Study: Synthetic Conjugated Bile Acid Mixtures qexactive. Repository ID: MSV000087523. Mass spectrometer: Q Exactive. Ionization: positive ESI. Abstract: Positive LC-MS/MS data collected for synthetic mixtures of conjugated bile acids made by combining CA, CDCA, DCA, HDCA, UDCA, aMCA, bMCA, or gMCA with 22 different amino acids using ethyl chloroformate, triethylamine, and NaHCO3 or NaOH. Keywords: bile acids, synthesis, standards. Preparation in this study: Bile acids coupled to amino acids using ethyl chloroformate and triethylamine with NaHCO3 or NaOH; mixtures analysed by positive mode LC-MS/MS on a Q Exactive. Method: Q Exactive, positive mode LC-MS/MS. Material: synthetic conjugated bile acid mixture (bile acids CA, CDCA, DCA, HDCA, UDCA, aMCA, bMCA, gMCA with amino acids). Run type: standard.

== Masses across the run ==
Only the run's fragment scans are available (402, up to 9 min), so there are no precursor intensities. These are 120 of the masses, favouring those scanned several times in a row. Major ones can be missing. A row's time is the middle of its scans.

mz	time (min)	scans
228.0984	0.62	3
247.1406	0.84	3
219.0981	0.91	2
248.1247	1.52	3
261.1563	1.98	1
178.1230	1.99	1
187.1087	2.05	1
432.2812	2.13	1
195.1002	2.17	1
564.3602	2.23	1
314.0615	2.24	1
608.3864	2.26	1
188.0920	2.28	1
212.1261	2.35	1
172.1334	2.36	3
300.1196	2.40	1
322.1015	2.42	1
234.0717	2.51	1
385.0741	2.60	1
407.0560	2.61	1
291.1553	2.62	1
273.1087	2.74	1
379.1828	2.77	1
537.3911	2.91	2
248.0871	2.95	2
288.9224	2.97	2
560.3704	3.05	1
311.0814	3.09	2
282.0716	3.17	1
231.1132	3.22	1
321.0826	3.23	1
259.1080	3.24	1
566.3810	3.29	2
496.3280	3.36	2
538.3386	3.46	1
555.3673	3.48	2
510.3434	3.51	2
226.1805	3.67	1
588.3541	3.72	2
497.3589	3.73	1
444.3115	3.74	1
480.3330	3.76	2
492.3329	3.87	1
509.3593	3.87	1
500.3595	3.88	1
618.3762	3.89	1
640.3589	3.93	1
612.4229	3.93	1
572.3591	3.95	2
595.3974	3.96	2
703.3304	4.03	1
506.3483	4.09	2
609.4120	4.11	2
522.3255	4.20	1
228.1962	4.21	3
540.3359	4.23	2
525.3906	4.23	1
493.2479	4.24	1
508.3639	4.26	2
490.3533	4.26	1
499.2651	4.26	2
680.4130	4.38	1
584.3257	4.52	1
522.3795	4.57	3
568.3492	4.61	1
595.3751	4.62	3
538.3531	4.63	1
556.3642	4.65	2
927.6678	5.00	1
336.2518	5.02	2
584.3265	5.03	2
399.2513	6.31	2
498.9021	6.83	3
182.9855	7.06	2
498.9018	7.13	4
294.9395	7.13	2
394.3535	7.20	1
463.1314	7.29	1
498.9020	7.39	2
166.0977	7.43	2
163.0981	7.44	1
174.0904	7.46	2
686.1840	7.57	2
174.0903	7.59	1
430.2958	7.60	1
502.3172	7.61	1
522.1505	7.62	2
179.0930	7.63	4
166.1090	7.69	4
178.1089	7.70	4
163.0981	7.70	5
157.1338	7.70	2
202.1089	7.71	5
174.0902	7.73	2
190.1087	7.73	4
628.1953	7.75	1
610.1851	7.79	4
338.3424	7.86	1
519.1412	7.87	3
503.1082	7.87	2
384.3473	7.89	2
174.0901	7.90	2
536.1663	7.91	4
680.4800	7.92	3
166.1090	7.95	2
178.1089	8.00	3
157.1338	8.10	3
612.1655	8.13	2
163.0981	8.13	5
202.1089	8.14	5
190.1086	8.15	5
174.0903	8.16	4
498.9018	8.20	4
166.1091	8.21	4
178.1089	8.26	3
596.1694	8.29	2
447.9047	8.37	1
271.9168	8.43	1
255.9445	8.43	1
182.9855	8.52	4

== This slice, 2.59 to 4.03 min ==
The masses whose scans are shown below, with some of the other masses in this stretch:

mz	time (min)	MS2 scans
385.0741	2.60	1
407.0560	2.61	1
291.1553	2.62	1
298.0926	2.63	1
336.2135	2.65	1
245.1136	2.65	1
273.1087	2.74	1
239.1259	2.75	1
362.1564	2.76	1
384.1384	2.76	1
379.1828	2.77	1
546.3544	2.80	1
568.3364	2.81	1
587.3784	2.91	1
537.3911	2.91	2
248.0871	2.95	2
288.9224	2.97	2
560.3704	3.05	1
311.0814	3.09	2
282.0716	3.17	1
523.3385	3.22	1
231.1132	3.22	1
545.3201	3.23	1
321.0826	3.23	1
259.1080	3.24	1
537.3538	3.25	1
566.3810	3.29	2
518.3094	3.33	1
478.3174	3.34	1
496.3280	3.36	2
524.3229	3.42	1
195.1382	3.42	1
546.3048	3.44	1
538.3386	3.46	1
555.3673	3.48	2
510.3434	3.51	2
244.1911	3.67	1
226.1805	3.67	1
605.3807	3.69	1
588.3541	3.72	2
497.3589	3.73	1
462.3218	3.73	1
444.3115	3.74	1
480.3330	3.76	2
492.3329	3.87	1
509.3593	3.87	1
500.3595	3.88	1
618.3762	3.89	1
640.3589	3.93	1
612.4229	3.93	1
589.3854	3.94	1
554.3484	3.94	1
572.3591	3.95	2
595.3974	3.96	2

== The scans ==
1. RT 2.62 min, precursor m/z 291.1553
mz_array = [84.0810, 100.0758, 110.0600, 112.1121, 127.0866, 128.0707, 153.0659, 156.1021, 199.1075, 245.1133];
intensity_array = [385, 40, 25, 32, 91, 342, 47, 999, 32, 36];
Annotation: The ion is C12H23N2O6+. (p = 0.99). Likely class: Carboxylic acids and derivatives.
Peak assignments:
- m/z 84.0810 C5H10N+
- m/z 127.0866 C6H11N2O+
- m/z 128.0707 C6H10NO2+
- m/z 153.0659 C7H9N2O2+
- m/z 156.1021 C8H14NO2+

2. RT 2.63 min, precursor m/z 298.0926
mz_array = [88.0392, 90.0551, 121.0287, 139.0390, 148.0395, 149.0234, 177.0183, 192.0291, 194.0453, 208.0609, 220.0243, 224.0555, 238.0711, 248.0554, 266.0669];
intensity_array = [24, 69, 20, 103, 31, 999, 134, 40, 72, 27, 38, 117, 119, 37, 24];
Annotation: C13H16NO7+; most likely C13H15NO7 as [M+H]+. No structure assigned. (p = 0.91).
Peak assignments:
- m/z 90.0551 C3H8NO2+
- m/z 139.0390 C7H7O3+
- m/z 149.0234 C8H5O3+
- m/z 177.0183 C9H5O4+
- m/z 192.0291 C9H6NO4+
- m/z 194.0453 C9H8NO4+
- m/z 224.0555 C10H10NO5+ loss of C3H6O2
- m/z 238.0711 C11H12NO5+ loss of C2H4O2

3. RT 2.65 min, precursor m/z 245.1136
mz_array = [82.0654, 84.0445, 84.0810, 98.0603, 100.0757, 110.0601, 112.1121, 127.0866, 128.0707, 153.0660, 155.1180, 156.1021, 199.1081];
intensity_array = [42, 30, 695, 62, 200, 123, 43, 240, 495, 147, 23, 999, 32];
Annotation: The ion is C10H17N2O5+. (p = 0.99). Likely class: Carboxylic acids and derivatives.
Peak assignments:
- m/z 82.0654 C5H8N+
- m/z 84.0810 C5H10N+
- m/z 98.0603 C5H8NO+
- m/z 100.0757 C5H10NO+
- m/z 110.0601 C6H8NO+
- m/z 112.1121 C7H14N+
- m/z 127.0866 C6H11N2O+
- m/z 128.0707 C6H10NO2+
- m/z 153.0660 C7H9N2O2+ loss of C3H8O3
- m/z 156.1021 C8H14NO2+ loss of C2H3NO3

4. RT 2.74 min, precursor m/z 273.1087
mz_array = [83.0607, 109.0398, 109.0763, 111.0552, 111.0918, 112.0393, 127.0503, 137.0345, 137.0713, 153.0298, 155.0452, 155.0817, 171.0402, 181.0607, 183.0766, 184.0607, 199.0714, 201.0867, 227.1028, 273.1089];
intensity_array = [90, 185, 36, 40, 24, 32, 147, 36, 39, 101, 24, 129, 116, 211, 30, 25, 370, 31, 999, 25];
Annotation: The ion is C11H17N2O6+. (p = 0.99). Likely class: Carboxylic acids and derivatives.
Peak assignments:
- m/z 83.0607 C4H7N2+
- m/z 109.0398 C5H5N2O+
- m/z 111.0552 C5H7N2O+
- m/z 127.0503 C5H7N2O2+
- m/z 153.0298 C6H5N2O3+
- m/z 155.0817 C7H11N2O2+
- m/z 171.0402 C6H7N2O4+
- m/z 181.0607 C8H9N2O3+ loss of C3H8O3
- m/z 199.0714 C8H11N2O4+ loss of C3H6O2
- m/z 227.1028 C10H15N2O4+ loss of CH2O2
- m/z 273.1089 C11H17N2O6+ precursor

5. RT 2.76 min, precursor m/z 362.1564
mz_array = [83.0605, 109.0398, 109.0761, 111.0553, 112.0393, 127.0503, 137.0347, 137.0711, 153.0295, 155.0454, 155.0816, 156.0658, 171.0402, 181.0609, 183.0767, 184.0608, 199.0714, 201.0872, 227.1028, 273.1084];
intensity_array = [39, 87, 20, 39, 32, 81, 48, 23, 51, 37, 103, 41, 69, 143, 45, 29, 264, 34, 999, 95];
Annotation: Ion formula probably C14H24N3O8+. (p = 0.54).
Peak assignments:
- m/z 109.0398 C5H5N2O+
- m/z 127.0503 C5H7N2O2+
- m/z 137.0347 C6H5N2O2+
- m/z 153.0295 C6H5N2O3+
- m/z 155.0816 C7H11N2O2+
- m/z 156.0658 C7H10NO3+
- m/z 171.0402 C6H7N2O4+
- m/z 181.0609 C8H9N2O3+
- m/z 183.0767 C8H11N2O3+
- m/z 199.0714 C8H11N2O4+
- m/z 227.1028 C10H15N2O4+
- m/z 273.1084 C11H17N2O6+ loss of C3H7NO2

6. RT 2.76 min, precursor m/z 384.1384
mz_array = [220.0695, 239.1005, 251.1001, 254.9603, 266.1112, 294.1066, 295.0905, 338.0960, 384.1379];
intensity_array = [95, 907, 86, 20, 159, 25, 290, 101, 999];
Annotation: Precursor loses C2H6O to 338.0960. Formula candidates: C14H23N3NaO8+ 0.08.

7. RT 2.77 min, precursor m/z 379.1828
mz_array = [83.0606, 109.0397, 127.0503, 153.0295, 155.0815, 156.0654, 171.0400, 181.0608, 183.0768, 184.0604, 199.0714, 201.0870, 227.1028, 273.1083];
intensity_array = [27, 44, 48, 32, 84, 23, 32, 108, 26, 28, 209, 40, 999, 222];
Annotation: Formula candidates: C14H27N4O8+ 0.55. If right, neutral C14H26N4O8, [M+H]+. If C14H27N4O8+: fragment formulas: 273.1083 C11H17N2O6+, 227.1028 C10H15N2O4+, 199.0714 C8H11N2O4+, 181.0608 C8H9N2O3+, 155.0815 C7H11N2O2+, 127.0503 C5H7N2O2+, 109.0397 C5H5N2O+.

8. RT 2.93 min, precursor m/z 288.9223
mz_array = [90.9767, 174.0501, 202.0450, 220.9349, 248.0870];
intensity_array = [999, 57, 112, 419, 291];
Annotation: Likely inorganic or metal-containing ion. (p = 0.65)

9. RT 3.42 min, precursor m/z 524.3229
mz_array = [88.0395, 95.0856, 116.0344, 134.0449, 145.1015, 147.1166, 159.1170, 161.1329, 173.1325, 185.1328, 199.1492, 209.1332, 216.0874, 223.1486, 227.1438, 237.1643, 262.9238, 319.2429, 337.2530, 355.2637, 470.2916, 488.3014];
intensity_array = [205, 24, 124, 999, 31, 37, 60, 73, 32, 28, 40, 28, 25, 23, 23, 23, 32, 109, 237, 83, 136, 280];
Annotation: C28H46NO8+; most likely C28H45NO8 as [M+H]+. No structure assigned. (p = 0.98). Likely class: Steroids and steroid derivatives.
Peak assignments:
- m/z 88.0395 C3H6NO2+
- m/z 116.0344 C4H6NO3+
- m/z 134.0449 C4H8NO4+
- m/z 159.1170 C12H15+
- m/z 161.1329 C12H17+
- m/z 199.1492 C15H19+
- m/z 355.2637 C24H35O2+
- m/z 470.2916 C28H40NO5+ loss of 3 H2O
- m/z 488.3014 C28H42NO6+ loss of 2 H2O

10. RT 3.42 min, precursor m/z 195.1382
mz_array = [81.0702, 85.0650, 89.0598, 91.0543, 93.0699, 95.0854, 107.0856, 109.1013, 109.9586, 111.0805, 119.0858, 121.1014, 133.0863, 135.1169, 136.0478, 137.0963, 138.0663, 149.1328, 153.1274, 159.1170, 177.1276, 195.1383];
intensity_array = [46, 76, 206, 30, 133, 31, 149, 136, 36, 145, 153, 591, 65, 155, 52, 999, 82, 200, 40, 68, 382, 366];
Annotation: The ion is C12H19O2+. (p = 1.00).
Peak assignments:
- m/z 81.0702 C6H9+
- m/z 85.0650 C5H9O+
- m/z 93.0699 C7H9+
- m/z 107.0856 C8H11+ loss of C4H8O2
- m/z 109.1013 C8H13+ loss of C4H6O2
- m/z 111.0805 C7H11O+ loss of C5H8O
- m/z 119.0858 C9H11+ loss of C3H8O2
- m/z 121.1014 C9H13+ loss of C3H6O2
- m/z 135.1169 C10H15+ loss of C2H4O2
- m/z 137.0963 C9H13O+ loss of C3H6O
- m/z 149.1328 C11H17+ loss of CH2O2
- m/z 159.1170 C12H15+ loss of 2 H2O
- m/z 177.1276 C12H17O+ loss of H2O
- m/z 195.1383 C12H19O2+ precursor

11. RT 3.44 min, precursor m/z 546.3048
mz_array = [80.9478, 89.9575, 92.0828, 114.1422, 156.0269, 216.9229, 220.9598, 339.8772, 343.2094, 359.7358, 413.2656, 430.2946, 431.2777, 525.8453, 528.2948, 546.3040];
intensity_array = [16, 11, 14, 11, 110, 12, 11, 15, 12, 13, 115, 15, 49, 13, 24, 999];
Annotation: Elutes with scan 9, and the two masses fit one molecule, C28H45NO8, as [M+H]+ there and [M+Na]+ here. [M+Na]+ of C28H45NO8: Asp-CA, CC(CCC(=O)NC(CC(=O)O)C(=O)O)C1CCC2C3C(O)CC4CC(O)CCC4(C)C3CC(O)C12C, or an isomer much like it. (p = 0.97). Likely class: Steroids and steroid derivatives.
Peak assignments:
- m/z 156.0269 C4H7NNaO4+
- m/z 343.2094 C16H32NaO6+
- m/z 413.2656 C24H38NaO4+
- m/z 431.2777 C24H40NaO5+
- m/z 528.2948 C28H43NNaO7+ loss of H2O
- m/z 546.3040 C28H45NNaO8+ precursor

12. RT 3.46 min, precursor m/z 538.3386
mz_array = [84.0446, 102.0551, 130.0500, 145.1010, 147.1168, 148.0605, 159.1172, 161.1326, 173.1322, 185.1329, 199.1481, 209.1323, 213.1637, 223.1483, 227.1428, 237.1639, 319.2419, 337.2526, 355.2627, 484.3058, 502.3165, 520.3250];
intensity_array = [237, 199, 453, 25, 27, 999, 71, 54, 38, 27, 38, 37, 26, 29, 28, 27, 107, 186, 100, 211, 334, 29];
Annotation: C29H48NO8+; most likely C29H47NO8 as [M+H]+. No structure assigned. (p = 0.96). Likely class: Steroids and steroid derivatives.
Peak assignments:
- m/z 84.0446 C4H6NO+
- m/z 102.0551 C4H8NO2+
- m/z 130.0500 C5H8NO3+
- m/z 148.0605 C5H10NO4+
- m/z 159.1172 C12H15+
- m/z 161.1326 C12H17+
- m/z 355.2627 C24H35O2+
- m/z 484.3058 C29H42NO5+ loss of 3 H2O
- m/z 502.3165 C29H44NO6+ loss of 2 H2O

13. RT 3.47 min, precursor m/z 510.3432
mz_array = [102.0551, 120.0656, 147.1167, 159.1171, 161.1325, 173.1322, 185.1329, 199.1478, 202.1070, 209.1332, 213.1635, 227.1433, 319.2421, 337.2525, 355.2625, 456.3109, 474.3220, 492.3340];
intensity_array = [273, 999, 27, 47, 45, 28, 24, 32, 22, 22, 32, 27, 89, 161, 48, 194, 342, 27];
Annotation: C28H48NO7+; most likely C28H47NO7 as [M+H]+. No structure assigned. (p = 0.96). Likely class: Steroids and steroid derivatives.
Ranked candidates for C28H47NO7 [M+H]+:
- Thr-bMCA, CC(O)C(NC(=O)CCC(C)C1CCC2C3C(O)C(O)C4CC(O)CCC4(C)C3CCC12C)C(=O)O (in silico) 4%
- Thr-CA, CC(O)C(NC(=O)CCC(C)C1CCC2C3C(O)CC4CC(O)CCC4(C)C3CC(O)C12C)C(=O)O 3%
- CC(CCC(=O)NC(CCO)C(=O)O)C1CCC2C3C(O)C(O)C4CC(O)CCC4(C)C3CCC12C (in silico) 3%
- other 90%
Peak assignments:
- m/z 102.0551 C4H8NO2+
- m/z 120.0656 C4H10NO3+
- m/z 159.1171 C12H15+
- m/z 161.1325 C12H17+
- m/z 456.3109 C28H42NO4+ loss of 3 H2O
- m/z 474.3220 C28H44NO5+ loss of 2 H2O

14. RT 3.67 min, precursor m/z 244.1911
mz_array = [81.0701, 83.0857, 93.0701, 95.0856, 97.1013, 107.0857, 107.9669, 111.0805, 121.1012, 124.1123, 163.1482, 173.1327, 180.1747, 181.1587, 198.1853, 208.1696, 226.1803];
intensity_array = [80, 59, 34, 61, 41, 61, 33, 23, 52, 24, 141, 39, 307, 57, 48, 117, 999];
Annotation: C13H26NO3+; most likely C13H25NO3 as [M+H]+. No structure assigned. (p = 0.99). Likely class: Fatty Acyls.
Ranked candidates for C13H25NO3 [M+H]+:
- 13-amino-13-oxotridecanoic acid, NC(=O)CCCCCCCCCCCC(=O)O (in silico) 21%
- other 79%
Peak assignments:
- m/z 81.0701 C6H9+
- m/z 83.0857 C6H11+
- m/z 95.0856 C7H11+
- m/z 97.1013 C7H13+
- m/z 107.0857 C8H11+
- m/z 121.1012 C9H13+
- m/z 163.1482 C12H19+
- m/z 180.1747 C12H22N+ loss of CH2O2 + H2O
- m/z 181.1587 C12H21O+ loss of CH5NO2
- m/z 198.1853 C12H24NO+ loss of CH2O2
- m/z 208.1696 C13H22NO+ loss of 2 H2O
- m/z 226.1803 C13H24NO2+ loss of H2O

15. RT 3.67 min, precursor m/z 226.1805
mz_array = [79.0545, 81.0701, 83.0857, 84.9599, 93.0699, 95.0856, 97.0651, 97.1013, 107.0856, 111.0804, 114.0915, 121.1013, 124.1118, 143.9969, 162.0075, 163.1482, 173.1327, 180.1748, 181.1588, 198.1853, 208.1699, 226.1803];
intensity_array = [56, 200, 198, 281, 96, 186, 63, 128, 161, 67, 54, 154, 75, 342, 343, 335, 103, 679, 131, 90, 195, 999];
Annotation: Elutes with scan 14, and the two masses fit one molecule, C13H25NO3, as [M+H]+ there and [M+H-H2O]+ here. The ion is then C13H24NO2+.
Ranked candidates:
- 13-amino-13-oxotridecanoic acid, NC(=O)CCCCCCCCCCCC(=O)O as [M+H-H2O]+ (in silico) 7%
- 12-cyanododecanoic acid, N#CCCCCCCCCCCCC(=O)O as [M+H]+ 4%
- other 89%
Peak assignments:
- m/z 79.0545 C6H7+
- m/z 81.0701 C6H9+
- m/z 83.0857 C6H11+
- m/z 93.0699 C7H9+
- m/z 95.0856 C7H11+
- m/z 97.0651 C6H9O+
- m/z 97.1013 C7H13+
- m/z 107.0856 C8H11+
- m/z 111.0804 C7H11O+
- m/z 114.0915 C6H12NO+
- m/z 121.1013 C9H13+
- m/z 124.1118 C8H14N+
- m/z 163.1482 C12H19+ loss of CH5NO2
- m/z 173.1327 C13H17+ loss of 2 H2O + NH3
- m/z 180.1748 C12H22N+ loss of CH2O2
- m/z 181.1588 C12H21O+ loss of CH3NO
- m/z 198.1853 C12H24NO+ loss of CO
- m/z 208.1699 C13H22NO+ loss of H2O
- m/z 226.1803 C13H24NO2+ precursor

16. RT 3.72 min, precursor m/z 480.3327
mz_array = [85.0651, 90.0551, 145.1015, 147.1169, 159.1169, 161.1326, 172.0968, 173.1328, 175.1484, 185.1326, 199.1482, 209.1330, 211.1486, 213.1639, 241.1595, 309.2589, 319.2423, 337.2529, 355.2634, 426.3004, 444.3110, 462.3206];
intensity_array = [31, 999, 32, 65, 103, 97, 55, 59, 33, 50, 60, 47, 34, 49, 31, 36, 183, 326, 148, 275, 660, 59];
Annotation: [M+H]+ of C27H45NO6: Ala-CA, CC(NC(=O)CCC(C)C1CCC2C3C(O)CC4CC(O)CCC4(C)C3CC(O)C12C)C(=O)O, or an isomer much like it. (p = 0.92). Likely class: Steroids and steroid derivatives.
Ranked candidates for C27H45NO6 [M+H]+:
- Ala-CA, CC(NC(=O)CCC(C)C1CCC2C3C(O)CC4CC(O)CCC4(C)C3CC(O)C12C)C(=O)O 17%
- CC(CCC(=O)NCCC(=O)O)C1CCC2C3C(O)CC4CC(O)CCC4(C)C3CC(O)C12C 3%
- other 80%
Peak assignments:
- m/z 90.0551 C3H8NO2+
- m/z 147.1169 C11H15+
- m/z 159.1169 C12H15+
- m/z 161.1326 C12H17+
- m/z 172.0968 C8H14NO3+
- m/z 173.1328 C13H17+
- m/z 185.1326 C14H17+
- m/z 199.1482 C15H19+
- m/z 209.1330 C16H17+
- m/z 213.1639 C16H21+
- m/z 319.2423 C24H31+
- m/z 337.2529 C24H33O+
- m/z 355.2634 C24H35O2+
- m/z 426.3004 C27H40NO3+ loss of 3 H2O
- m/z 444.3110 C27H42NO4+ loss of 2 H2O
- m/z 462.3206 C27H44NO5+ loss of H2O

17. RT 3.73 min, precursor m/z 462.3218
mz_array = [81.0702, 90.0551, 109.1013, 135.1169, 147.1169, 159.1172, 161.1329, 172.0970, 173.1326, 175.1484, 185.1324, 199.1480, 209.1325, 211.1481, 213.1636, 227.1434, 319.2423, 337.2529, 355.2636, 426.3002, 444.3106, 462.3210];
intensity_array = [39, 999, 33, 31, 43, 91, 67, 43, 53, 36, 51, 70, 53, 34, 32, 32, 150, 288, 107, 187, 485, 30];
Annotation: Comes out with scan 16, and together they fit one molecule, C27H45NO6, as [M+H]+ there and [M+H-H2O]+ here. That would make the ion C27H44NO5+.
Peak assignments:
- m/z 90.0551 C3H8NO2+
- m/z 147.1169 C11H15+
- m/z 159.1172 C12H15+
- m/z 161.1329 C12H17+
- m/z 172.0970 C8H14NO3+
- m/z 173.1326 C13H17+
- m/z 185.1324 C14H17+
- m/z 199.1480 C15H19+
- m/z 209.1325 C16H17+
- m/z 319.2423 C24H31+
- m/z 337.2529 C24H33O+
- m/z 355.2636 C24H35O2+
- m/z 426.3002 C27H40NO3+ loss of 2 H2O
- m/z 444.3106 C27H42NO4+ loss of H2O
- m/z 462.3210 C27H44NO5+ precursor

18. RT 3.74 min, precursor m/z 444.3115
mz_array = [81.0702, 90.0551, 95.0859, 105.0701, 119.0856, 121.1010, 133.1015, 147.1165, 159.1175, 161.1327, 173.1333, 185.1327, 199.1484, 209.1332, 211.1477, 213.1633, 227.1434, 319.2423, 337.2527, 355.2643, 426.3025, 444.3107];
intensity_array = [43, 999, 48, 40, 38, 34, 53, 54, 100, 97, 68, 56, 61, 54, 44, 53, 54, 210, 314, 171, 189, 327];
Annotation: Appears at about the same time as scan 16, and the two masses fit one molecule, C27H45NO6, as [M+H]+ there and [M+H-2H2O]+ here. That would make the ion C27H42NO4+.
Peak assignments:
- m/z 81.0702 C6H9+
- m/z 90.0551 C3H8NO2+
- m/z 95.0859 C7H11+
- m/z 105.0701 C8H9+
- m/z 133.1015 C10H13+
- m/z 147.1165 C11H15+
- m/z 159.1175 C12H15+
- m/z 161.1327 C12H17+
- m/z 173.1333 C13H17+
- m/z 185.1327 C14H17+
- m/z 199.1484 C15H19+
- m/z 209.1332 C16H17+
- m/z 211.1477 C16H19+
- m/z 213.1633 C16H21+
- m/z 227.1434 C16H19O+
- m/z 319.2423 C24H31+
- m/z 337.2527 C24H33O+
- m/z 355.2643 C24H35O2+ loss of C3H7NO2
- m/z 444.3107 C27H42NO4+ precursor

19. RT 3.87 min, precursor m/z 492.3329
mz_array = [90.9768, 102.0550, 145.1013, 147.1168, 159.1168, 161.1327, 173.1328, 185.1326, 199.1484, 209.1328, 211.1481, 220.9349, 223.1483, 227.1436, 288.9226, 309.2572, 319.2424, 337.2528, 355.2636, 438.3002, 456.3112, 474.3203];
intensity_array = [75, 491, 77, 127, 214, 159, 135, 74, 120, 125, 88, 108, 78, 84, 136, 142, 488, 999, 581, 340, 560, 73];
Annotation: C28H46NO6+; most likely C28H45NO6 as [M+H]+. No structure assigned. (p = 0.84). Likely class: Steroids and steroid derivatives.
Ranked candidates:
- Thr-bMCA, CC(O)C(NC(=O)CCC(C)C1CCC2C3C(O)C(O)C4CC(O)CCC4(C)C3CCC12C)C(=O)O as [M+H-H2O]+ (in silico) 12%
- 7-oxothreoninolithocholic acid, CC(O)C(NC(=O)CCC(C)C1CCC2C3C(=O)CC4CC(O)CCC4(C)C3CCC12C)C(=O)O as [M+H]+ 4%
- CC(CCC(=O)NC(CCO)C(=O)O)C1CCC2C3C(=O)CC4CC(O)CCC4(C)C3CCC12C as [M+H]+ (in silico) 3%
- other 81%
Peak assignments:
- m/z 102.0550 C4H8NO2+
- m/z 145.1013 C11H13+
- m/z 147.1168 C11H15+
- m/z 159.1168 C12H15+
- m/z 161.1327 C12H17+
- m/z 173.1328 C13H17+
- m/z 185.1326 C14H17+
- m/z 199.1484 C15H19+
- m/z 209.1328 C16H17+
- m/z 211.1481 C16H19+
- m/z 223.1483 C17H19+
- m/z 227.1436 C16H19O+
- m/z 309.2572 C23H33+
- m/z 355.2636 C24H35O2+
- m/z 438.3002 C28H40NO3+ loss of 3 H2O
- m/z 456.3112 C28H42NO4+ loss of 2 H2O
- m/z 474.3203 C28H44NO5+ loss of H2O

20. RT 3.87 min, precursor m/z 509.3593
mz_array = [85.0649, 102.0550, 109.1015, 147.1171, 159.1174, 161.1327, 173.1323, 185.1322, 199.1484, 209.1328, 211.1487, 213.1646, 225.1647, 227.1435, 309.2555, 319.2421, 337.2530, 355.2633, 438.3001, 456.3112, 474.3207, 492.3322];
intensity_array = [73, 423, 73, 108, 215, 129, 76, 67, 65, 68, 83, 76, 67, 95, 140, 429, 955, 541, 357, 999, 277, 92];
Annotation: Appears at about the same time as scan 19, and together they fit one molecule, C28H45NO6, as [M+H]+ there and [M+NH4]+ here. The ion is then C28H49N2O6+.
Ranked candidates for C28H45NO6 [M+NH4]+:
- CC(CCC(=O)NC(CCO)C(=O)O)C1CCC2C3C(=O)CC4CC(O)CCC4(C)C3CCC12C (in silico) 6%
- 7-oxothreoninolithocholic acid, CC(O)C(NC(=O)CCC(C)C1CCC2C3C(=O)CC4CC(O)CCC4(C)C3CCC12C)C(=O)O 5%
- CC(CCC(=O)NC1CCOC1=O)C1CCC2C3C(O)C(O)C4CC(O)CCC4(C)C3CCC12C (in silico) 4%
- other 85%
Peak assignments:
- m/z 85.0649 C5H9O+
- m/z 102.0550 C4H8NO2+
- m/z 109.1015 C8H13+
- m/z 147.1171 C11H15+
- m/z 159.1174 C12H15+
- m/z 161.1327 C12H17+
- m/z 173.1323 C13H17+
- m/z 185.1322 C14H17+
- m/z 199.1484 C15H19+
- m/z 209.1328 C16H17+
- m/z 211.1487 C16H19+
- m/z 213.1646 C16H21+
- m/z 225.1647 C17H21+
- m/z 227.1435 C16H19O+
- m/z 438.3001 C28H40NO3+
- m/z 456.3112 C28H42NO4+ loss of 2 H2O + NH3
- m/z 474.3207 C28H44NO5+ loss of H2O + NH3
- m/z 492.3322 C28H46NO6+ loss of NH3

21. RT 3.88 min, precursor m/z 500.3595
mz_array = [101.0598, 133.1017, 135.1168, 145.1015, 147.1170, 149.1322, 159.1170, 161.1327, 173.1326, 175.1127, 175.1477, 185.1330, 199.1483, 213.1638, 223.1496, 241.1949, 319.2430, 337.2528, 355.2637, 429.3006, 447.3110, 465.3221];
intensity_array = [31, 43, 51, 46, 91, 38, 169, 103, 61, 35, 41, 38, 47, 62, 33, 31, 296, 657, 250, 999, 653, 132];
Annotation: C27H50NO7+; most likely C27H46O7 as [M+NH4]+. No structure assigned. (p = 0.93). Likely class: Steroids and steroid derivatives.
Ranked candidates for C27H46O7 [M+NH4]+:
- CC(CCC(=O)OCC(O)CO)C1CCC2C3C(O)CC4CC(O)CCC4(C)C3CC(O)C12C (in silico) 9%
- CC(CCC(=O)OC(CO)CO)C1CCC2C3C(O)CC4CC(O)CCC4(C)C3CC(O)C12C (in silico) 3%
- other 88%
Peak assignments:
- m/z 133.1017 C10H13+
- m/z 135.1168 C10H15+
- m/z 145.1015 C11H13+
- m/z 147.1170 C11H15+
- m/z 159.1170 C12H15+
- m/z 161.1327 C12H17+
- m/z 173.1326 C13H17+
- m/z 175.1477 C13H19+
- m/z 199.1483 C15H19+
- m/z 213.1638 C16H21+
- m/z 337.2528 C24H33O+
- m/z 355.2637 C24H35O2+
- m/z 429.3006 C27H41O4+
- m/z 447.3110 C27H43O5+ loss of 2 H2O + NH3
- m/z 465.3221 C27H45O6+ loss of H2O + NH3

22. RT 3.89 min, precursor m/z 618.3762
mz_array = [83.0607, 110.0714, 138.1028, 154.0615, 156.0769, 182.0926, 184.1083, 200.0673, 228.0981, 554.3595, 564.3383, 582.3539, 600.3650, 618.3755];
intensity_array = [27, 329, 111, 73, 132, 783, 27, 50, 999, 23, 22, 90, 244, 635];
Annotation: Ion formula probably C33H52N3O8+. (p = 0.54).
Peak assignments:
- m/z 110.0714 C5H8N3+
- m/z 138.1028 C7H12N3+
- m/z 154.0615 C6H8N3O2+
- m/z 156.0769 C6H10N3O2+
- m/z 182.0926 C8H12N3O2+
- m/z 200.0673 C7H10N3O4+
- m/z 228.0981 C9H14N3O4+
- m/z 582.3539 C33H48N3O6+ loss of 2 H2O
- m/z 600.3650 C33H50N3O7+ loss of H2O
- m/z 618.3755 C33H52N3O8+ precursor

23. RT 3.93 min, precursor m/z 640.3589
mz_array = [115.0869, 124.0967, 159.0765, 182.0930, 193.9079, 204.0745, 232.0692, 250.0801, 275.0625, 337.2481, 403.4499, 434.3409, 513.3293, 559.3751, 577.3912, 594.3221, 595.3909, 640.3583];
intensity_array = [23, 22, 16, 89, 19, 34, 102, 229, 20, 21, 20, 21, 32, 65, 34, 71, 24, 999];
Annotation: Low-mass fragments fit 159.0765 C6H11N2O3+, 115.0869 C5H11N2O+.

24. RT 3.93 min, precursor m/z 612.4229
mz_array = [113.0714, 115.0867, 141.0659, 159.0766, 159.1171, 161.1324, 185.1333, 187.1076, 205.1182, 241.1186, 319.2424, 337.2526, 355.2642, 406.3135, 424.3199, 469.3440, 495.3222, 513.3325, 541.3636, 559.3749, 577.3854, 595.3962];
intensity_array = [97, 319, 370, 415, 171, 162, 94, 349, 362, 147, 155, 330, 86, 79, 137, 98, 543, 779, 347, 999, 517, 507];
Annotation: The ion is C32H58N3O8+. (p = 0.97). Likely class: Steroids and steroid derivatives.
Peak assignments:
- m/z 113.0714 C5H9N2O+
- m/z 115.0867 C5H11N2O+
- m/z 141.0659 C6H9N2O2+
- m/z 159.0766 C6H11N2O3+
- m/z 159.1171 C12H15+
- m/z 161.1324 C12H17+
- m/z 185.1333 C14H17+
- m/z 187.1076 C8H15N2O3+
- m/z 205.1182 C8H17N2O4+
- m/z 241.1186 C11H17N2O4+
- m/z 319.2424 C24H31+
- m/z 424.3199 C25H44O5+•
- m/z 469.3440 C29H45N2O3+
- m/z 495.3222 C30H43N2O4+
- m/z 513.3325 C30H45N2O5+
- m/z 541.3636 C32H49N2O5+
- m/z 559.3749 C32H51N2O6+ loss of 2 H2O + NH3
- m/z 577.3854 C32H53N2O7+ loss of H2O + NH3
- m/z 595.3962 C32H55N2O8+ loss of NH3

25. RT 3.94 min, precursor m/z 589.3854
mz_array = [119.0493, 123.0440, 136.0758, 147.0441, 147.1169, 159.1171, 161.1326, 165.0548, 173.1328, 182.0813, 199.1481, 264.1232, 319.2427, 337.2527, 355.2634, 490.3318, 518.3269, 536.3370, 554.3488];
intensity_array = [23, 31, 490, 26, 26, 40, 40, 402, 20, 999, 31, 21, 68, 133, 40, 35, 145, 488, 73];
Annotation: C33H53N2O7+; most likely C33H49NO7 as [M+NH4]+. No structure assigned. (p = 0.98). Likely class: Steroids and steroid derivatives.
Ranked candidates for C33H49NO7 [M+NH4]+:
- Tyr-aMCA, CC(CCC(=O)NC(Cc1ccc(O)cc1)C(=O)O)C1CCC2C3C(O)C(O)C4CC(O)CCC4(C)C3CCC12C (in silico) 13%
- other 87%
Peak assignments:
- m/z 136.0758 C8H10NO+
- m/z 161.1326 C12H17+
- m/z 165.0548 C9H9O3+
- m/z 182.0813 C9H12NO3+
- m/z 319.2427 C24H31+
- m/z 337.2527 C24H33O+
- m/z 355.2634 C24H35O2+
- m/z 518.3269 C33H44NO4+
- m/z 536.3370 C33H46NO5+ loss of 2 H2O + NH3
- m/z 554.3488 C33H48NO6+ loss of H2O + NH3

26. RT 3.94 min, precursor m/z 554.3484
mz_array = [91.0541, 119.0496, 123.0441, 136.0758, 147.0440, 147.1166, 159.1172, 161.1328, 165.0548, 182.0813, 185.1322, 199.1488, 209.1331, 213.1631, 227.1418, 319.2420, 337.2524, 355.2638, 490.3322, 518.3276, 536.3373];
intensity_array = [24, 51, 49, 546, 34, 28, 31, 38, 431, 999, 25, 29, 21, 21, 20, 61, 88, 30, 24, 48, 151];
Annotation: Elutes with scan 25, and together they fit one molecule, C33H49NO7, as [M+NH4]+ there and [M+H-H2O]+ here. That would make the ion C33H48NO6+.
Ranked candidates for C33H47NO6 [M+H]+:
- 7-oxotyrosinolithocholic acid, CC(CCC(=O)NC(Cc1ccc(O)cc1)C(=O)O)C1CCC2C3C(=O)CC4CC(O)CCC4(C)C3CCC12C 45%
- CC(CCC(=O)NC(Cc1ccc(O)cc1)C(=O)O)C1CCC2C3CC(=O)C4CC(O)CCC4(C)C3CCC12C (in silico) 6%
- other 49%
Peak assignments:
- m/z 119.0496 C8H7O+
- m/z 123.0441 C7H7O2+
- m/z 136.0758 C8H10NO+
- m/z 165.0548 C9H9O3+
- m/z 182.0813 C9H12NO3+
- m/z 319.2420 C24H31+
- m/z 337.2524 C24H33O+
- m/z 518.3276 C33H44NO4+ loss of 2 H2O
- m/z 536.3373 C33H46NO5+ loss of H2O

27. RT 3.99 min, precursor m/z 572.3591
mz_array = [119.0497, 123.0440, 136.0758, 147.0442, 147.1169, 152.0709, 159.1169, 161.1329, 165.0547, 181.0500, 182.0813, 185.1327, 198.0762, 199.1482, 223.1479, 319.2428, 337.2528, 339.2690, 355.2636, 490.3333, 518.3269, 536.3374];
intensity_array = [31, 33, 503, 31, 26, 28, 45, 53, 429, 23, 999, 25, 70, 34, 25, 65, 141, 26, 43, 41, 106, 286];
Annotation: Appears at about the same time as scan 25, and the two masses fit one molecule, C33H49NO7, as [M+NH4]+ there and [M+H]+ here. So this ion is probably C33H50NO7+.
Peak assignments:
- m/z 136.0758 C8H10NO+
- m/z 159.1169 C12H15+
- m/z 161.1329 C12H17+
- m/z 165.0547 C9H9O3+
- m/z 182.0813 C9H12NO3+
- m/z 198.0762 C9H12NO4+
- m/z 319.2428 C24H31+
- m/z 337.2528 C24H33O+
- m/z 355.2636 C24H35O2+
- m/z 490.3333 C32H44NO3+
- m/z 518.3269 C33H44NO4+ loss of 3 H2O
- m/z 536.3374 C33H46NO5+ loss of 2 H2O

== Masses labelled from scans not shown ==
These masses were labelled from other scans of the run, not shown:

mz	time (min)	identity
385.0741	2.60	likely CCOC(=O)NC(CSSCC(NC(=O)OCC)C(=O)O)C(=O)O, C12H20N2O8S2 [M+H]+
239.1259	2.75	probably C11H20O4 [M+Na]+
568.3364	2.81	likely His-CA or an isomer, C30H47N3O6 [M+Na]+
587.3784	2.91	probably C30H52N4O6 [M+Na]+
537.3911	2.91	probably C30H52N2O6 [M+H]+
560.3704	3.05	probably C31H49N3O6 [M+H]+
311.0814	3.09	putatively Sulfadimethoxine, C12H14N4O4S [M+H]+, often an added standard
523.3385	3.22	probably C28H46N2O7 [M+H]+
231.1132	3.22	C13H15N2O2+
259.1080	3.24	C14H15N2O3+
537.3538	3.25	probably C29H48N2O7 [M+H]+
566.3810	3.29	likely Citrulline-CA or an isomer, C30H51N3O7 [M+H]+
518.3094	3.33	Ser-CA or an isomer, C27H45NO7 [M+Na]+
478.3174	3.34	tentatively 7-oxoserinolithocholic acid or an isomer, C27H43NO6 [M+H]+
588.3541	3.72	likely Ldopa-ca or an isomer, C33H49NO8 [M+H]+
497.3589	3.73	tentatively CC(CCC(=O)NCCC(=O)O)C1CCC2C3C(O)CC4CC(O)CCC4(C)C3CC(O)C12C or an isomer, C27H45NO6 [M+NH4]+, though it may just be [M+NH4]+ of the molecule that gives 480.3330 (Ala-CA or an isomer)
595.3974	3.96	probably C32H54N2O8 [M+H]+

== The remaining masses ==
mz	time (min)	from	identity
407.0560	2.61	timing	probably [M+Na]+ of the molecule that gives 385.0741 (likely CCOC(=O)NC(CSSCC(NC(=O)OCC)C(=O)O)C(=O)O)
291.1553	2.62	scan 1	C12H23N2O6+
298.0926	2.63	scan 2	probably C13H15NO7 [M+H]+
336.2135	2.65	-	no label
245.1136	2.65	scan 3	C10H17N2O5+
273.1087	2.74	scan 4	C11H17N2O6+
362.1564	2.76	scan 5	tentatively C14H24N3O8+
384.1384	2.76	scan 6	no label
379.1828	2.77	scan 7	no label
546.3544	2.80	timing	probably [M+H]+ of the molecule that gives 568.3364 (likely His-CA or an isomer)
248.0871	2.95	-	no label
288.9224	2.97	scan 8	probably an inorganic or metal-containing ion
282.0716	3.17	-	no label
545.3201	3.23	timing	probably [M+Na]+ of the molecule that gives 523.3385 (C28H46N2O7)
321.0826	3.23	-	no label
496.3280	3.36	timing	probably [M+H]+ of the molecule that gives 518.3094 (Ser-CA or an isomer)
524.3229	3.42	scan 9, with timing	probably [M+H]+ of the molecule that gives 546.3048 (Asp-CA or an isomer)
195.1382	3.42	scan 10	C12H19O2+
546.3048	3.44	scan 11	Asp-CA or an isomer, C28H45NO8 [M+Na]+
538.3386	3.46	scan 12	probably C29H47NO8 [M+H]+
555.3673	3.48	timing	probably [M+NH4]+ of the molecule that gives 538.3386 (C29H47NO8)
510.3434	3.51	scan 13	probably C28H47NO7 [M+H]+
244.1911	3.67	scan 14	probably C13H25NO3 [M+H]+
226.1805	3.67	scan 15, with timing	probably [M+H-H2O]+ of the molecule that gives 244.1911 (C13H25NO3)
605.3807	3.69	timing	probably [M+NH4]+ of the molecule that gives 588.3541 (likely Ldopa-ca or an isomer)
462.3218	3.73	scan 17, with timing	probably [M+H-H2O]+ of the molecule that gives 480.3330 (Ala-CA or an isomer)
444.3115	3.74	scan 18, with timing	probably [M+H-2H2O]+ of the molecule that gives 480.3330 (Ala-CA or an isomer)
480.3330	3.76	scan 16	Ala-CA or an isomer, C27H45NO6 [M+H]+
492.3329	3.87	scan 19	probably C28H45NO6 [M+H]+
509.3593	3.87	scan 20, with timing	probably [M+NH4]+ of the molecule that gives 492.3329 (C28H45NO6)
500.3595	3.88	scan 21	probably C27H46O7 [M+NH4]+
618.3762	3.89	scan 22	tentatively C33H52N3O8+
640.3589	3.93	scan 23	no label
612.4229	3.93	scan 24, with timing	probably [M+NH4]+ of the molecule that gives 595.3974 (C32H54N2O8)
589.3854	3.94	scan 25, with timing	probably [M+NH4]+ of the molecule that gives 572.3591 (C33H49NO7)
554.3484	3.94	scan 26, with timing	probably [M+H-H2O]+ of the molecule that gives 572.3591 (C33H49NO7)
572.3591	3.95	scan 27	probably C33H49NO7 [M+H]+

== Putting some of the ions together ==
- At 2.60 min, 2 masses probably come from one molecule, likely CCOC(=O)NC(CSSCC(NC(=O)OCC)C(=O)O)C(=O)O (C12H20N2O8S2): 385.0741 [M+H]+ and 407.0560 [M+Na]+.
- At 2.81 min, 2 masses probably come from one molecule, likely His-CA or an isomer (C30H47N3O6): 568.3364 [M+Na]+ and 546.3544 [M+H]+.
- At 3.22 min, 2 masses probably come from one molecule, C28H46N2O7: 523.3385 [M+H]+ and 545.3201 [M+Na]+.
- At 3.33 min, 2 masses probably come from one molecule, Ser-CA or an isomer (C27H45NO7): 518.3094 [M+Na]+ and 496.3280 [M+H]+.
- At 3.44 min, 2 masses probably come from one molecule, Asp-CA or an isomer (C28H45NO8): 546.3048 [M+Na]+ and 524.3229 [M+H]+.
- At 3.46 min, 2 masses probably come from one molecule, C29H47NO8: 538.3386 [M+H]+ and 555.3673 [M+NH4]+.
- At 3.67 min, 2 masses probably come from one molecule, C13H25NO3: 244.1911 [M+H]+ and 226.1805 [M+H-H2O]+.
- At 3.72 min, 2 masses probably come from one molecule, likely Ldopa-ca or an isomer (C33H49NO8): 588.3541 [M+H]+ and 605.3807 [M+NH4]+.
- At 3.76 min, 3 masses probably come from one molecule, Ala-CA or an isomer (C27H45NO6): 480.3330 [M+H]+, 462.3218 [M+H-H2O]+ and 444.3115 [M+H-2H2O]+.
- At 3.87 min, 2 masses probably come from one molecule, C28H45NO6: 492.3329 [M+H]+ and 509.3593 [M+NH4]+.
- At 3.95 min, 3 masses probably come from one molecule, C33H49NO7: 572.3591 [M+H]+, 589.3854 [M+NH4]+ and 554.3484 [M+H-H2O]+.
- At 3.96 min, 2 masses probably come from one molecule, C32H54N2O8: 595.3974 [M+H]+ and 612.4229 [M+NH4]+.